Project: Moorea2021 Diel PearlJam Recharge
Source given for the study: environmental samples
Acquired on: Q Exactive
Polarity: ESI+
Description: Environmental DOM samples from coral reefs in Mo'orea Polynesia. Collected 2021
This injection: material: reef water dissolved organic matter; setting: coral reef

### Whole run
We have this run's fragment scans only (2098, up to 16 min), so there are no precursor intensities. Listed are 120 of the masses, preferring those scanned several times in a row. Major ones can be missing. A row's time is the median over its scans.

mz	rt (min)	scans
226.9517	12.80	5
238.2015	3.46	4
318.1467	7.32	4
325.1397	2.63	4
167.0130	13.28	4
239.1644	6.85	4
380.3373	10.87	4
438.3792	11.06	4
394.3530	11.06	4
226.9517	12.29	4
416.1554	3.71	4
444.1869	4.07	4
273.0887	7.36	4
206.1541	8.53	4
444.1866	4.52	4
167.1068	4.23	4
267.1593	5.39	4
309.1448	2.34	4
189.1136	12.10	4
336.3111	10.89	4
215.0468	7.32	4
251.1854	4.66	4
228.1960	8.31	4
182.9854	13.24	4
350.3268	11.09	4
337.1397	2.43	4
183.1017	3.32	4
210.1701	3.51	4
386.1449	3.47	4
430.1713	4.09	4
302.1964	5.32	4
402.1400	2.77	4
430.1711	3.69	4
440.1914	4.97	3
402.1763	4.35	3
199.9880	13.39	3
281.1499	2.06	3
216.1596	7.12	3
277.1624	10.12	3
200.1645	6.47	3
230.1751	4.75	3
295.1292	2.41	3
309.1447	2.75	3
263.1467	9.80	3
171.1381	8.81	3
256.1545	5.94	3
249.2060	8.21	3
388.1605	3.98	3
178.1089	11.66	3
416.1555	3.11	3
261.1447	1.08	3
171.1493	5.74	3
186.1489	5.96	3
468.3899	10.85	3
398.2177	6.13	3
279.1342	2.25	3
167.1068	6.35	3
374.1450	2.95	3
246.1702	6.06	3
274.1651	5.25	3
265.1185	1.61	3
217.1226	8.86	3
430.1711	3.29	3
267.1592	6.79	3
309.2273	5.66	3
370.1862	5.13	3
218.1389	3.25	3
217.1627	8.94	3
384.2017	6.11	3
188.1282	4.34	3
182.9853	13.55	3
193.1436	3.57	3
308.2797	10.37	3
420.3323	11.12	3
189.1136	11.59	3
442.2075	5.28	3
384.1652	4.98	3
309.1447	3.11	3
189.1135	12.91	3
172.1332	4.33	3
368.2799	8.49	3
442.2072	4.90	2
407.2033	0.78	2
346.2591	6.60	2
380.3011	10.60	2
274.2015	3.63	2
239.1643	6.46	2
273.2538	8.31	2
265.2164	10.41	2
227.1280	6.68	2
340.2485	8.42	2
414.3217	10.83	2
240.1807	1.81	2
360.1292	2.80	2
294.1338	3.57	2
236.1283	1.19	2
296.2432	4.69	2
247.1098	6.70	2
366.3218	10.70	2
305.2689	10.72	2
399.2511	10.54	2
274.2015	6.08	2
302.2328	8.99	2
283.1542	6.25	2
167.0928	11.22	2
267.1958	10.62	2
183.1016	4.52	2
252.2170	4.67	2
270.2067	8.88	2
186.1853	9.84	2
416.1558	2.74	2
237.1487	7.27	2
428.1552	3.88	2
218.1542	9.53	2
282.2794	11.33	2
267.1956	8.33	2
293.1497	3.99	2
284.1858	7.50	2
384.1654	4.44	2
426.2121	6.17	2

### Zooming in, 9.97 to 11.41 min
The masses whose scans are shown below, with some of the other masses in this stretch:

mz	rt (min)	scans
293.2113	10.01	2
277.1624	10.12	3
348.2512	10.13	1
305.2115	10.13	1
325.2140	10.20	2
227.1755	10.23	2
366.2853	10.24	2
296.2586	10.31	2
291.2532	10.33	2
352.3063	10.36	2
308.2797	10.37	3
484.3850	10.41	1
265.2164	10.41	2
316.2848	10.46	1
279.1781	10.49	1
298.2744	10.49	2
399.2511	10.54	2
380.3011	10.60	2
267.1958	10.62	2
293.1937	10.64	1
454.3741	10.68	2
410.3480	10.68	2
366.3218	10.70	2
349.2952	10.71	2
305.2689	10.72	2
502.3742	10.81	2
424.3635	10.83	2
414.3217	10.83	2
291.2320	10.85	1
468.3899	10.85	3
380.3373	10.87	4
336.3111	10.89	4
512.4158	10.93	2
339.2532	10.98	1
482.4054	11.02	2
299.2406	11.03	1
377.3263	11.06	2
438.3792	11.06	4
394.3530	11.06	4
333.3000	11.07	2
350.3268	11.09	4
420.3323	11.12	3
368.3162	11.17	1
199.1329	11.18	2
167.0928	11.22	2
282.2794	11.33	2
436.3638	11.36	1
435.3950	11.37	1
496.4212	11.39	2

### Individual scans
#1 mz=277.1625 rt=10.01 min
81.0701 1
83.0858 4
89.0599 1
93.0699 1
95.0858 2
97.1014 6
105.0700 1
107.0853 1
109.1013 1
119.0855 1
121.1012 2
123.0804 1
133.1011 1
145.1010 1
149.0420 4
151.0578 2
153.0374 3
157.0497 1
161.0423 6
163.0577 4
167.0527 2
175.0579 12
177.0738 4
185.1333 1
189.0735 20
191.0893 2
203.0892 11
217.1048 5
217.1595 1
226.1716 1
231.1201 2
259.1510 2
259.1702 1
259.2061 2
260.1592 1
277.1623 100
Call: Ion formula C17H25OS+; adduct and structure open. Confidence 0.91.
Peak formulas, by exact mass: 81.0701 C6H9+; 83.0858 C6H11+; 93.0699 C7H9+; 95.0858 C7H11+; 97.1014 C7H13+; 105.0700 C8H9+; 107.0853 C8H11+; 109.1013 C8H13+; 119.0855 C9H11+; 121.1012 C9H13+; 123.0804 C8H11O+; 133.1011 C10H13+; 145.1010 C11H13+; 149.0420 C9H9S+; 151.0578 C9H11S+; 153.0374 C8H9OS+; 161.0423 C10H9S+; 163.0577 C10H11S+; 167.0527 C9H11OS+; 175.0579 C11H11S+; 177.0738 C11H13S+; 185.1333 C14H17+ loss of C3H8OS; 189.0735 C12H13S+ loss of C5H12O; 191.0893 C12H15S+ loss of C5H10O; 203.0892 C13H15S+ loss of C4H10O; 217.1048 C14H17S+ loss of C3H8O; 217.1595 C15H21O+ loss of C2H4S; 231.1201 C15H19S+ loss of C2H6O; 259.1510 C17H23S+ loss of H2O; 277.1623 C17H25OS+ precursor

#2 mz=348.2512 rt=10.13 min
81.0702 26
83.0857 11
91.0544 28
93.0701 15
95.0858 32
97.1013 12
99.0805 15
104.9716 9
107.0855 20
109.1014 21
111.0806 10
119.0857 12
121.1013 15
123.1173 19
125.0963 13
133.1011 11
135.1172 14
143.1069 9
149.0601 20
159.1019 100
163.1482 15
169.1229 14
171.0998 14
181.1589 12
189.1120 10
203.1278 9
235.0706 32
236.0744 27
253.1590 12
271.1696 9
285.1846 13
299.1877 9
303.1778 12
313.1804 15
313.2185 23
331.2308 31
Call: Ion formula C19H35NNaO3+; adduct and structure open. This ion alone may not settle the call. Confidence 0.94.
Peak formulas, by exact mass: 81.0702 C6H9+; 83.0857 C6H11+; 91.0544 C7H7+; 93.0701 C7H9+; 95.0858 C7H11+; 97.1013 C7H13+; 99.0805 C6H11O+; 107.0855 C8H11+; 109.1014 C8H13+; 111.0806 C7H11O+; 119.0857 C9H11+; 121.1013 C9H13+; 123.1173 C9H15+; 125.0963 C8H13O+; 133.1011 C10H13+; 135.1172 C10H15+; 143.1069 C8H15O2+; 149.0601 C9H9O2+; 159.1019 C8H15O3+; 163.1482 C12H19+; 169.1229 C10H17O2+; 171.0998 C7H16NaO3+; 181.1589 C12H21O+

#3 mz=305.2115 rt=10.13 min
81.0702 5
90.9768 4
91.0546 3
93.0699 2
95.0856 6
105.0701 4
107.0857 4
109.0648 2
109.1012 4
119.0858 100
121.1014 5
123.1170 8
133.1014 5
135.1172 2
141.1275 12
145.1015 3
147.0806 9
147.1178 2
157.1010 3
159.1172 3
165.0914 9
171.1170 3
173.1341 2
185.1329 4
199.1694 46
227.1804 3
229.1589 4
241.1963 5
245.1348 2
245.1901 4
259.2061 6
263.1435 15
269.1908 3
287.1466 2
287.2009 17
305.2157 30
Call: Ion formula C19H29O3+; adduct and structure open. Confidence 1.00.
Peak formulas, by exact mass: 81.0702 C6H9+; 95.0856 C7H11+; 105.0701 C8H9+; 107.0857 C8H11+; 119.0858 C9H11+; 121.1014 C9H13+; 123.1170 C9H15+; 133.1014 C10H13+; 141.1275 C9H17O+; 147.0806 C10H11O+; 165.0914 C10H13O2+; 199.1694 C12H23O2+; 241.1963 C18H25+ loss of CH2O2 + H2O; 245.1901 C17H25O+ loss of C2H4O2; 259.2061 C18H27O+ loss of CH2O2; 287.2009 C19H27O2+ loss of H2O

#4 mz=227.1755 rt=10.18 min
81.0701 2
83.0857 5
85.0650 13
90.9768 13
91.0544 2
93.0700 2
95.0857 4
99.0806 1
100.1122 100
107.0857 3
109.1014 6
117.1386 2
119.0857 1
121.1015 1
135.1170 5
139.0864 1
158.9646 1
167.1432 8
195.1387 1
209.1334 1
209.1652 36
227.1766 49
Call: Ion formula C12H23N2O2+; adduct and structure open. Confidence 1.00.
Peak formulas, by exact mass: 83.0857 C6H11+; 85.0650 C5H9O+; 100.1122 C6H14N+; 109.1014 C8H13+; 135.1170 C10H15+ loss of C2H8N2O2; 167.1432 C11H19O+ loss of CH4N2O; 209.1652 C12H21N2O+ loss of H2O; 227.1766 C12H23N2O2+ precursor

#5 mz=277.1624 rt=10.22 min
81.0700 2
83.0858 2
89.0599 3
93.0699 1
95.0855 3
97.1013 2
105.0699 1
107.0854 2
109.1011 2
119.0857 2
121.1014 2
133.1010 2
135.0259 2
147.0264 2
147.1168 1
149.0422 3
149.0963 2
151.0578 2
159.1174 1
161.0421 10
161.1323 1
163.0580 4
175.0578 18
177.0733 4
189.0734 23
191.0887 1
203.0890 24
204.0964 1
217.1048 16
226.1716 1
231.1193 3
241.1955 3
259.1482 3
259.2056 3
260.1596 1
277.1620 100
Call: Ion formula C17H25OS+; adduct and structure open. Confidence 0.91.
Peak formulas, by exact mass: 81.0700 C6H9+; 83.0858 C6H11+; 93.0699 C7H9+; 95.0855 C7H11+; 97.1013 C7H13+; 105.0699 C8H9+; 107.0854 C8H11+; 109.1011 C8H13+; 119.0857 C9H11+; 121.1014 C9H13+; 133.1010 C10H13+; 135.0259 C8H7S+; 147.0264 C9H7S+; 147.1168 C11H15+; 149.0422 C9H9S+; 149.0963 C10H13O+; 151.0578 C9H11S+; 159.1174 C12H15+; 161.0421 C10H9S+; 161.1323 C12H17+; 163.0580 C10H11S+; 175.0578 C11H11S+; 177.0733 C11H13S+; 189.0734 C12H13S+ loss of C5H12O; 191.0887 C12H15S+ loss of C5H10O; 203.0890 C13H15S+ loss of C4H10O; 217.1048 C14H17S+ loss of C3H8O; 277.1620 C17H25OS+ precursor

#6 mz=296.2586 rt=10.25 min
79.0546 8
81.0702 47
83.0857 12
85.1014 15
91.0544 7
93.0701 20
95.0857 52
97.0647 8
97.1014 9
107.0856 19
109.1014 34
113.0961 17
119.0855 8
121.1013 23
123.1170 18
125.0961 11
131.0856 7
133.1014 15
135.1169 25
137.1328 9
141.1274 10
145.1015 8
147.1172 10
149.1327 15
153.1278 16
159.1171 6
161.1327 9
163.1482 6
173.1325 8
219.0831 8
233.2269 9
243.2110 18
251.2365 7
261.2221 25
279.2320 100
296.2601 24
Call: Ion formula C18H34NO2+; adduct and structure open. Confidence 1.00.
Peak formulas, by exact mass: 79.0546 C6H7+; 81.0702 C6H9+; 83.0857 C6H11+; 85.1014 C6H13+; 91.0544 C7H7+; 93.0701 C7H9+; 95.0857 C7H11+; 97.0647 C6H9O+; 97.1014 C7H13+; 107.0856 C8H11+; 109.1014 C8H13+; 113.0961 C7H13O+; 119.0855 C9H11+; 121.1013 C9H13+; 123.1170 C9H15+; 125.0961 C8H13O+; 131.0856 C10H11+; 133.1014 C10H13+; 135.1169 C10H15+; 137.1328 C10H17+; 141.1274 C9H17O+; 145.1015 C11H13+; 147.1172 C11H15+; 149.1327 C11H17+; 153.1278 C10H17O+; 159.1171 C12H15+; 161.1327 C12H17+; 163.1482 C12H19+; 233.2269 C17H29+ loss of CH5NO2; 243.2110 C18H27+ loss of 2 H2O + NH3; 251.2365 C17H31O+ loss of CH3NO; 261.2221 C18H29O+ loss of H2O + NH3; 279.2320 C18H31O2+ loss of NH3; 296.2601 C18H34NO2+ precursor

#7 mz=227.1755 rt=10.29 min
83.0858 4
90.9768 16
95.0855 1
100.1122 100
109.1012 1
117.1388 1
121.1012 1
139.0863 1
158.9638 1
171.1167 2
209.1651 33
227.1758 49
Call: Ion formula C12H23N2O2+; adduct and structure open. Confidence 1.00.
Peak formulas, by exact mass: 100.1122 C6H14N+; 209.1651 C12H21N2O+ loss of H2O; 227.1758 C12H23N2O2+ precursor

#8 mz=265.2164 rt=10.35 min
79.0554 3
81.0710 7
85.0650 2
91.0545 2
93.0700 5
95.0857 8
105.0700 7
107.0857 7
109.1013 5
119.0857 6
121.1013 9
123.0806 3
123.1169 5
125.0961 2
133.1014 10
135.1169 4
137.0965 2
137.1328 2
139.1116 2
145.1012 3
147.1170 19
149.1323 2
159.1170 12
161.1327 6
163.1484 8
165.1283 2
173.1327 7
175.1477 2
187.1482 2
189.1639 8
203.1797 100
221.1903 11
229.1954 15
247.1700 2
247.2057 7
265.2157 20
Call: Ion formula C17H29O2+; adduct and structure open. Confidence 1.00.
Peak formulas, by exact mass: 93.0700 C7H9+; 95.0857 C7H11+; 105.0700 C8H9+; 107.0857 C8H11+; 109.1013 C8H13+; 119.0857 C9H11+; 121.1013 C9H13+; 123.1169 C9H15+; 133.1014 C10H13+; 135.1169 C10H15+; 147.1170 C11H15+; 161.1327 C12H17+; 163.1484 C12H19+; 189.1639 C14H21+ loss of C3H8O2; 203.1797 C15H23+ loss of C2H6O2; 221.1903 C15H25O+ loss of C2H4O; 229.1954 C17H25+ loss of 2 H2O; 247.2057 C17H27O+ loss of H2O; 265.2157 C17H29O2+ precursor

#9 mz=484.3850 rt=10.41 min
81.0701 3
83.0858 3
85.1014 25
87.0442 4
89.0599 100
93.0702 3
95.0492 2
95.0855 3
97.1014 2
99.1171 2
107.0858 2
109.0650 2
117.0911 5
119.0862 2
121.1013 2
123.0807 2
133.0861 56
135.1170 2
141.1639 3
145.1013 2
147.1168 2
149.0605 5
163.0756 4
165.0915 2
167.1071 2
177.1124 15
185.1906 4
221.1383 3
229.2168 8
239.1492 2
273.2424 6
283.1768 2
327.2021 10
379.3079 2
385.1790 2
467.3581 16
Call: Ion C24H54NO8+, likely [M+NH4]+ of C24H50O8; structure open. Confidence 0.99. Class: Organooxygen compounds.
Peak formulas, by exact mass: 85.1014 C6H13+; 89.0599 C4H9O2+; 117.0911 C6H13O2+; 133.0861 C6H13O3+; 149.0605 C9H9O2+; 177.1124 C8H17O4+; 229.2168 C14H29O2+; 327.2021 C14H31O8+; 467.3581 C24H51O8+ loss of NH3
Ranked candidates for C24H50O8 [M+NH4]+: CCCCCCCCCCOCCOCCOCCOCCOCCOCCOCCO 0.50; something else 0.50

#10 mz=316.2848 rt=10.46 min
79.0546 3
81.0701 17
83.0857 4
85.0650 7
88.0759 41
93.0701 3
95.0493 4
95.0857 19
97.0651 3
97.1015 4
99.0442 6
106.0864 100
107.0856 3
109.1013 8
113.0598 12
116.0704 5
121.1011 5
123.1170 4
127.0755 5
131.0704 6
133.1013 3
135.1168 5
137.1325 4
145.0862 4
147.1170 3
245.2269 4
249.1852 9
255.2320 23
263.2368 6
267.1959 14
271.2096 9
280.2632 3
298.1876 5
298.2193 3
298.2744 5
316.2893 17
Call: Ion C18H38NO3+, likely [M+H]+ of C18H37NO3; structure open. Confidence 0.83. Class: Fatty Acyls.
Peak formulas, by exact mass: 81.0701 C6H9+; 83.0857 C6H11+; 85.0650 C5H9O+; 88.0759 C4H10NO+; 95.0493 C6H7O+; 95.0857 C7H11+; 99.0442 C5H7O2+; 106.0864 C4H12NO2+; 109.1013 C8H13+; 113.0598 C6H9O2+; 116.0704 C5H10NO2+; 121.1011 C9H13+; 123.1170 C9H15+; 127.0755 C7H11O2+; 131.0704 C6H11O3+; 135.1168 C10H15+; 245.2269 C18H29+; 255.2320 C16H31O2+ loss of C2H7NO; 263.2368 C18H31O+ loss of 2 H2O + NH3; 298.2744 C18H36NO2+ loss of H2O
Ranked candidates for C18H37NO3 [M+H]+: N,N-bis(2-hydroxyethyl)tetradecanamide, CCCCCCCCCCCCCC(=O)N(CCO)CCO 0.26; something else 0.74

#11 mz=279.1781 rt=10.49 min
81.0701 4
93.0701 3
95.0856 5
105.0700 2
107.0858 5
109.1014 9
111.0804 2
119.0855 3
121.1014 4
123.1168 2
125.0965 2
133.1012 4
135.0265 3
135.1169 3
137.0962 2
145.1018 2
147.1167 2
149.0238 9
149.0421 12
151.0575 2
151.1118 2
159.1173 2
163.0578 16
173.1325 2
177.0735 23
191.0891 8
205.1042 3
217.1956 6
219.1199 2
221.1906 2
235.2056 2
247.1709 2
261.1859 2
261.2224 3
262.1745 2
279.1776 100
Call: Tentative composition C17H27OS+. Confidence 0.81.
Peak formulas, by exact mass: 81.0701 C6H9+; 93.0701 C7H9+; 95.0856 C7H11+; 105.0700 C8H9+; 107.0858 C8H11+; 109.1014 C8H13+; 111.0804 C7H11O+; 119.0855 C9H11+; 121.1014 C9H13+; 123.1168 C9H15+; 125.0965 C8H13O+; 133.1012 C10H13+; 135.0265 C8H7S+; 135.1169 C10H15+; 137.0962 C9H13O+; 145.1018 C11H13+; 147.1167 C11H15+; 149.0421 C9H9S+; 151.0575 C9H11S+; 151.1118 C10H15O+; 159.1173 C12H15+; 163.0578 C10H11S+; 173.1325 C13H17+; 177.0735 C11H13S+; 191.0891 C12H15S+ loss of C5H12O; 205.1042 C13H17S+ loss of C4H10O; 217.1956 C16H25+ loss of CH2OS; 219.1199 C14H19S+ loss of C3H8O; 221.1906 C15H25O+ loss of C2H2S; 235.2056 C16H27O+ loss of CS; 279.1776 C17H27OS+ precursor

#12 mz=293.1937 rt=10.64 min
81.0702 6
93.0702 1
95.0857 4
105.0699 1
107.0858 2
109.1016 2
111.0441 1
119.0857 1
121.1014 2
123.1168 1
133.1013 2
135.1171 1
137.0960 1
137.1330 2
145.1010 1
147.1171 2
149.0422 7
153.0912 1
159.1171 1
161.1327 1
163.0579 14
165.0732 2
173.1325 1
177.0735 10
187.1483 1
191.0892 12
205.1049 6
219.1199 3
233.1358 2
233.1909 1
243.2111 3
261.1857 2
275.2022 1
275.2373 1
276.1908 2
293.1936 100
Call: Ion formula C18H29OS+; adduct and structure open. Confidence 0.96.
Peak formulas, by exact mass: 81.0702 C6H9+; 93.0702 C7H9+; 95.0857 C7H11+; 105.0699 C8H9+; 107.0858 C8H11+; 109.1016 C8H13+; 119.0857 C9H11+; 121.1014 C9H13+; 123.1168 C9H15+; 133.1013 C10H13+; 135.1171 C10H15+; 137.0960 C9H13O+; 137.1330 C10H17+; 145.1010 C11H13+; 147.1171 C11H15+; 149.0422 C9H9S+; 159.1171 C12H15+; 161.1327 C12H17+; 163.0579 C10H11S+; 165.0732 C10H13S+; 173.1325 C13H17+; 177.0735 C11H13S+; 187.1483 C14H19+; 191.0892 C12H15S+; 205.1049 C13H17S+ loss of C5H12O; 219.1199 C14H19S+ loss of C4H10O; 233.1358 C15H21S+ loss of C3H8O; 233.1909 C16H25O+ loss of C2H4S; 243.2111 C18H27+ loss of H2OS; 276.1908 C18H28S+•; 293.1936 C18H29OS+ precursor

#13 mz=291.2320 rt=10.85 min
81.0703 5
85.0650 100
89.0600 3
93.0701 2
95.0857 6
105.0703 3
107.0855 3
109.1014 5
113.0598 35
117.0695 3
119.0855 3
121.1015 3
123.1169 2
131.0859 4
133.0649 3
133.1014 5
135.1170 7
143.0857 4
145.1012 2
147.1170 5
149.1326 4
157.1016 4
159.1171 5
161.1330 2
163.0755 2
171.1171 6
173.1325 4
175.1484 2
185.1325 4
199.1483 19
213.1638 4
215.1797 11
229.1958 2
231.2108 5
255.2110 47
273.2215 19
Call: Ion formula C19H31O2+; adduct and structure open. Confidence 1.00.
Peak formulas, by exact mass: 81.0703 C6H9+; 85.0650 C5H9O+; 95.0857 C7H11+; 109.1014 C8H13+; 113.0598 C6H9O2+; 133.1014 C10H13+; 135.1170 C10H15+; 147.1170 C11H15+; 159.1171 C12H15+; 215.1797 C16H23+ loss of C3H8O2; 231.2108 C17H27+ loss of C2H4O2; 255.2110 C19H27+ loss of 2 H2O; 273.2215 C19H29O+ loss of H2O

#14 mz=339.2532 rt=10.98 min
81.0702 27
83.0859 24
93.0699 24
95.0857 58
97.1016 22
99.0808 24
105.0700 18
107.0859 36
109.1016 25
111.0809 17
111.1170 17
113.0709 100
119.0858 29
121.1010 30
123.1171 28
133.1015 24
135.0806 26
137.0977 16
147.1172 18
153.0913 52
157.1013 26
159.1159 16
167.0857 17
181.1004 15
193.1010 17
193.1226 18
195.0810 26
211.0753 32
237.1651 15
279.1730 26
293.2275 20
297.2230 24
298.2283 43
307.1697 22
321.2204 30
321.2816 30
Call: Ion formula C20H35O4+; adduct and structure open. Confidence 0.97.
Peak formulas, by exact mass: 81.0702 C6H9+; 83.0859 C6H11+; 93.0699 C7H9+; 95.0857 C7H11+; 97.1016 C7H13+; 99.0808 C6H11O+; 105.0700 C8H9+; 107.0859 C8H11+; 109.1016 C8H13+; 111.0809 C7H11O+; 111.1170 C8H15+; 119.0858 C9H11+; 121.1010 C9H13+; 123.1171 C9H15+; 133.1015 C10H13+; 135.0806 C9H11O+; 147.1172 C11H15+; 153.0913 C9H13O2+; 157.1013 C12H13+; 167.0857 C13H11+; 193.1226 C12H17O2+

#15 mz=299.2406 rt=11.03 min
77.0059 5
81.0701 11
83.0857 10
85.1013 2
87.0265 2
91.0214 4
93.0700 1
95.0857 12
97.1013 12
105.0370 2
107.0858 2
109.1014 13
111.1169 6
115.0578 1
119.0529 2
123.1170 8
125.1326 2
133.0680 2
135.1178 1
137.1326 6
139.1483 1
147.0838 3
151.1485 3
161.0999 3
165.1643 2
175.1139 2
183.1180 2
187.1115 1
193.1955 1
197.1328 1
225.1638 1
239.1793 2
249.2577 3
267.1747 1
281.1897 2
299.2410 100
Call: Ion C18H35OS+, likely [M+H]+ of C18H34OS; structure open. Confidence 0.90.
Peak formulas, by exact mass: 77.0059 C2H5OS+; 81.0701 C6H9+; 83.0857 C6H11+; 85.1013 C6H13+; 87.0265 C4H7S+; 91.0214 C3H7OS+; 93.0700 C7H9+; 95.0857 C7H11+; 97.1013 C7H13+; 105.0370 C4H9OS+; 107.0858 C8H11+; 109.1014 C8H13+; 111.1169 C8H15+; 115.0578 C6H11S+; 119.0529 C5H11OS+; 123.1170 C9H15+; 125.1326 C9H17+; 133.0680 C6H13OS+; 135.1178 C10H15+; 137.1326 C10H17+; 139.1483 C10H19+; 147.0838 C7H15OS+; 151.1485 C11H19+; 161.0999 C8H17OS+; 165.1643 C12H21+; 193.1955 C14H25+; 249.2577 C18H33+ loss of H2OS; 299.2410 C18H35OS+ precursor

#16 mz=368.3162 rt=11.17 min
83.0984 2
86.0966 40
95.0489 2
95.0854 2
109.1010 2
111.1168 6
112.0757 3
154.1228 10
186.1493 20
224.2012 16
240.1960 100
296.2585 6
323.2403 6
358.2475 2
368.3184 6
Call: Ion formula C22H42NO3+; adduct and structure open. Confidence 0.99.
Peak formulas, by exact mass: 86.0966 C5H12N+; 111.1168 C8H15+; 154.1228 C9H16NO+; 186.1493 C10H20NO2+; 224.2012 C14H26NO+; 240.1960 C14H26NO2+; 296.2585 C18H34NO2+ loss of C4H8O; 368.3184 C22H42NO3+ precursor

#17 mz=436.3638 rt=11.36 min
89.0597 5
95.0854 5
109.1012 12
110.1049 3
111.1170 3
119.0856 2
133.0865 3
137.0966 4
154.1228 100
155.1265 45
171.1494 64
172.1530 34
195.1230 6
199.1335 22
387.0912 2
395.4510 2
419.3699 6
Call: Small ions: 171.1494 C9H19N2O+, 154.1228 C9H16NO+, 109.1012 C8H13+, 89.0597 C4H9O2+.

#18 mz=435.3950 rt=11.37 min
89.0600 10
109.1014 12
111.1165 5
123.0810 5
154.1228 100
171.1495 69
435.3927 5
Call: Ion formula C27H51N2O2+; adduct and structure open. Confidence 1.00.
Peak formulas, by exact mass: 109.1014 C8H13+; 111.1165 C8H15+; 123.0810 C8H11O+; 154.1228 C9H16NO+; 171.1495 C9H19N2O+; 435.3927 C27H51N2O2+ precursor

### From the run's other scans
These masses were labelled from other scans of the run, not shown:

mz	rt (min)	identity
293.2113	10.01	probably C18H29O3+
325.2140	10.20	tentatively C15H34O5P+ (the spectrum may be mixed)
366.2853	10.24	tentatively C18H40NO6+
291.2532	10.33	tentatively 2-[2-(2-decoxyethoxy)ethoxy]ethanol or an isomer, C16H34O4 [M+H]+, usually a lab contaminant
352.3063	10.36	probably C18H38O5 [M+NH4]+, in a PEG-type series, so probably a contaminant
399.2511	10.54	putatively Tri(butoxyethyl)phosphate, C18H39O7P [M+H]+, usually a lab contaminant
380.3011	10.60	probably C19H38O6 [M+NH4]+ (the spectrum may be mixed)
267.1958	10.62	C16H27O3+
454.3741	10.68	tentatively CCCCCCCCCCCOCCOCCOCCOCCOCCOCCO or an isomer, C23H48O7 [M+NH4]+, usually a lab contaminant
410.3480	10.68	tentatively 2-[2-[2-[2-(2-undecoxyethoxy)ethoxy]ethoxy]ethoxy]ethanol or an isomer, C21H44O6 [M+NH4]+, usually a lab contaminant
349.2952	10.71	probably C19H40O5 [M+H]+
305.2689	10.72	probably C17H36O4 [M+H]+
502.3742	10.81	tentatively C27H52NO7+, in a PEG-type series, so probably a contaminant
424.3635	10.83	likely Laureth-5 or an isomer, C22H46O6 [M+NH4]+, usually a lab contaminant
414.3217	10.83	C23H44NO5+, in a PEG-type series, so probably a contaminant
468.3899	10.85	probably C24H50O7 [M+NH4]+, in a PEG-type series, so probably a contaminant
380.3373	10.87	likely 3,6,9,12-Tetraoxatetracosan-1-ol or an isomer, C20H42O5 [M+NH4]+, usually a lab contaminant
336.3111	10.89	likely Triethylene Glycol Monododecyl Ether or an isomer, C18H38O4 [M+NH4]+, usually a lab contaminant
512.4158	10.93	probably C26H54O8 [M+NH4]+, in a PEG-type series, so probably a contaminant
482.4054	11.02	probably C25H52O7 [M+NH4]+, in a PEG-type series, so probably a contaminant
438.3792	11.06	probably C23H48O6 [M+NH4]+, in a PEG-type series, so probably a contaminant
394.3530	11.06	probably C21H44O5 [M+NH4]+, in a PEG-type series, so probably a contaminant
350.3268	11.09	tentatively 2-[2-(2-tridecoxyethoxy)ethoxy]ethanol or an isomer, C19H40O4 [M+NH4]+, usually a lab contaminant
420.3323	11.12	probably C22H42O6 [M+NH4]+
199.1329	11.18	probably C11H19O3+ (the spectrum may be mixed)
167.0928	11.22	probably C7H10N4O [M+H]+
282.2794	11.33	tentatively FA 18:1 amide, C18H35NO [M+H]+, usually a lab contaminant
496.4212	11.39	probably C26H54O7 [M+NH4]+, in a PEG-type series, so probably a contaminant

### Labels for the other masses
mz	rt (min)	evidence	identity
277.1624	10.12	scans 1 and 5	C17H25OS+
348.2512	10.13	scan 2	probably C19H35NNaO3+
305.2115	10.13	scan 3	C19H29O3+
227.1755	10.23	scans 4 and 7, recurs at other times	C12H23N2O2+ (perhaps background, or a peak's tail)
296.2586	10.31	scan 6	C18H34NO2+
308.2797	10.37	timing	probably [M+NH4]+ of the molecule that gives 291.2532 (tentatively 2-[2-(2-decoxyethoxy)ethoxy]ethanol or an isomer), usually a lab contaminant
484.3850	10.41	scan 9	probably C24H50O8 [M+NH4]+, in a PEG-type series, so probably a contaminant
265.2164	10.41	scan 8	C17H29O2+
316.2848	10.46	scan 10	probably C18H37NO3 [M+H]+
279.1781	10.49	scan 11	tentatively C17H27OS+
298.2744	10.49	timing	probably [M+H-H2O]+ of the molecule that gives 316.2848 (C18H37NO3)
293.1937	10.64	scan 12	C18H29OS+
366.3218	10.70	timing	probably [M+NH4]+ of the molecule that gives 349.2952 (C19H40O5)
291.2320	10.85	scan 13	C19H31O2+
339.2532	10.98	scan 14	C20H35O4+
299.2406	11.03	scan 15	probably C18H34OS [M+H]+
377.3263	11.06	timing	probably [M+H]+ of the molecule that gives 394.3530 (C21H44O5), in a PEG-type series, so probably a contaminant
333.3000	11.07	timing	probably [M+H]+ of the molecule that gives 350.3268 (tentatively 2-[2-(2-tridecoxyethoxy)ethoxy]ethanol or an isomer), usually a lab contaminant
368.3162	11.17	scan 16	C22H42NO3+
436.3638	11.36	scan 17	unknown
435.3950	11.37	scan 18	C27H51N2O2+

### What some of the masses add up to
- At 10.33 min, 2 masses probably come from one molecule, tentatively 2-[2-(2-decoxyethoxy)ethoxy]ethanol or an isomer (C16H34O4), usually a lab contaminant: 291.2532 [M+H]+ and 308.2797 [M+NH4]+.
- At 10.46 min, 2 masses probably come from one molecule, C18H37NO3: 316.2848 [M+H]+ and 298.2744 [M+H-H2O]+.
- At 10.71 min, 2 masses probably come from one molecule, C19H40O5: 349.2952 [M+H]+ and 366.3218 [M+NH4]+.
- At 11.06 min, 2 masses probably come from one molecule, C21H44O5, in a PEG-type series, so probably a contaminant: 394.3530 [M+NH4]+ and 377.3263 [M+H]+.
- At 11.09 min, 2 masses probably come from one molecule, tentatively 2-[2-(2-tridecoxyethoxy)ethoxy]ethanol or an isomer (C19H40O4), usually a lab contaminant: 350.3268 [M+NH4]+ and 333.3000 [M+H]+.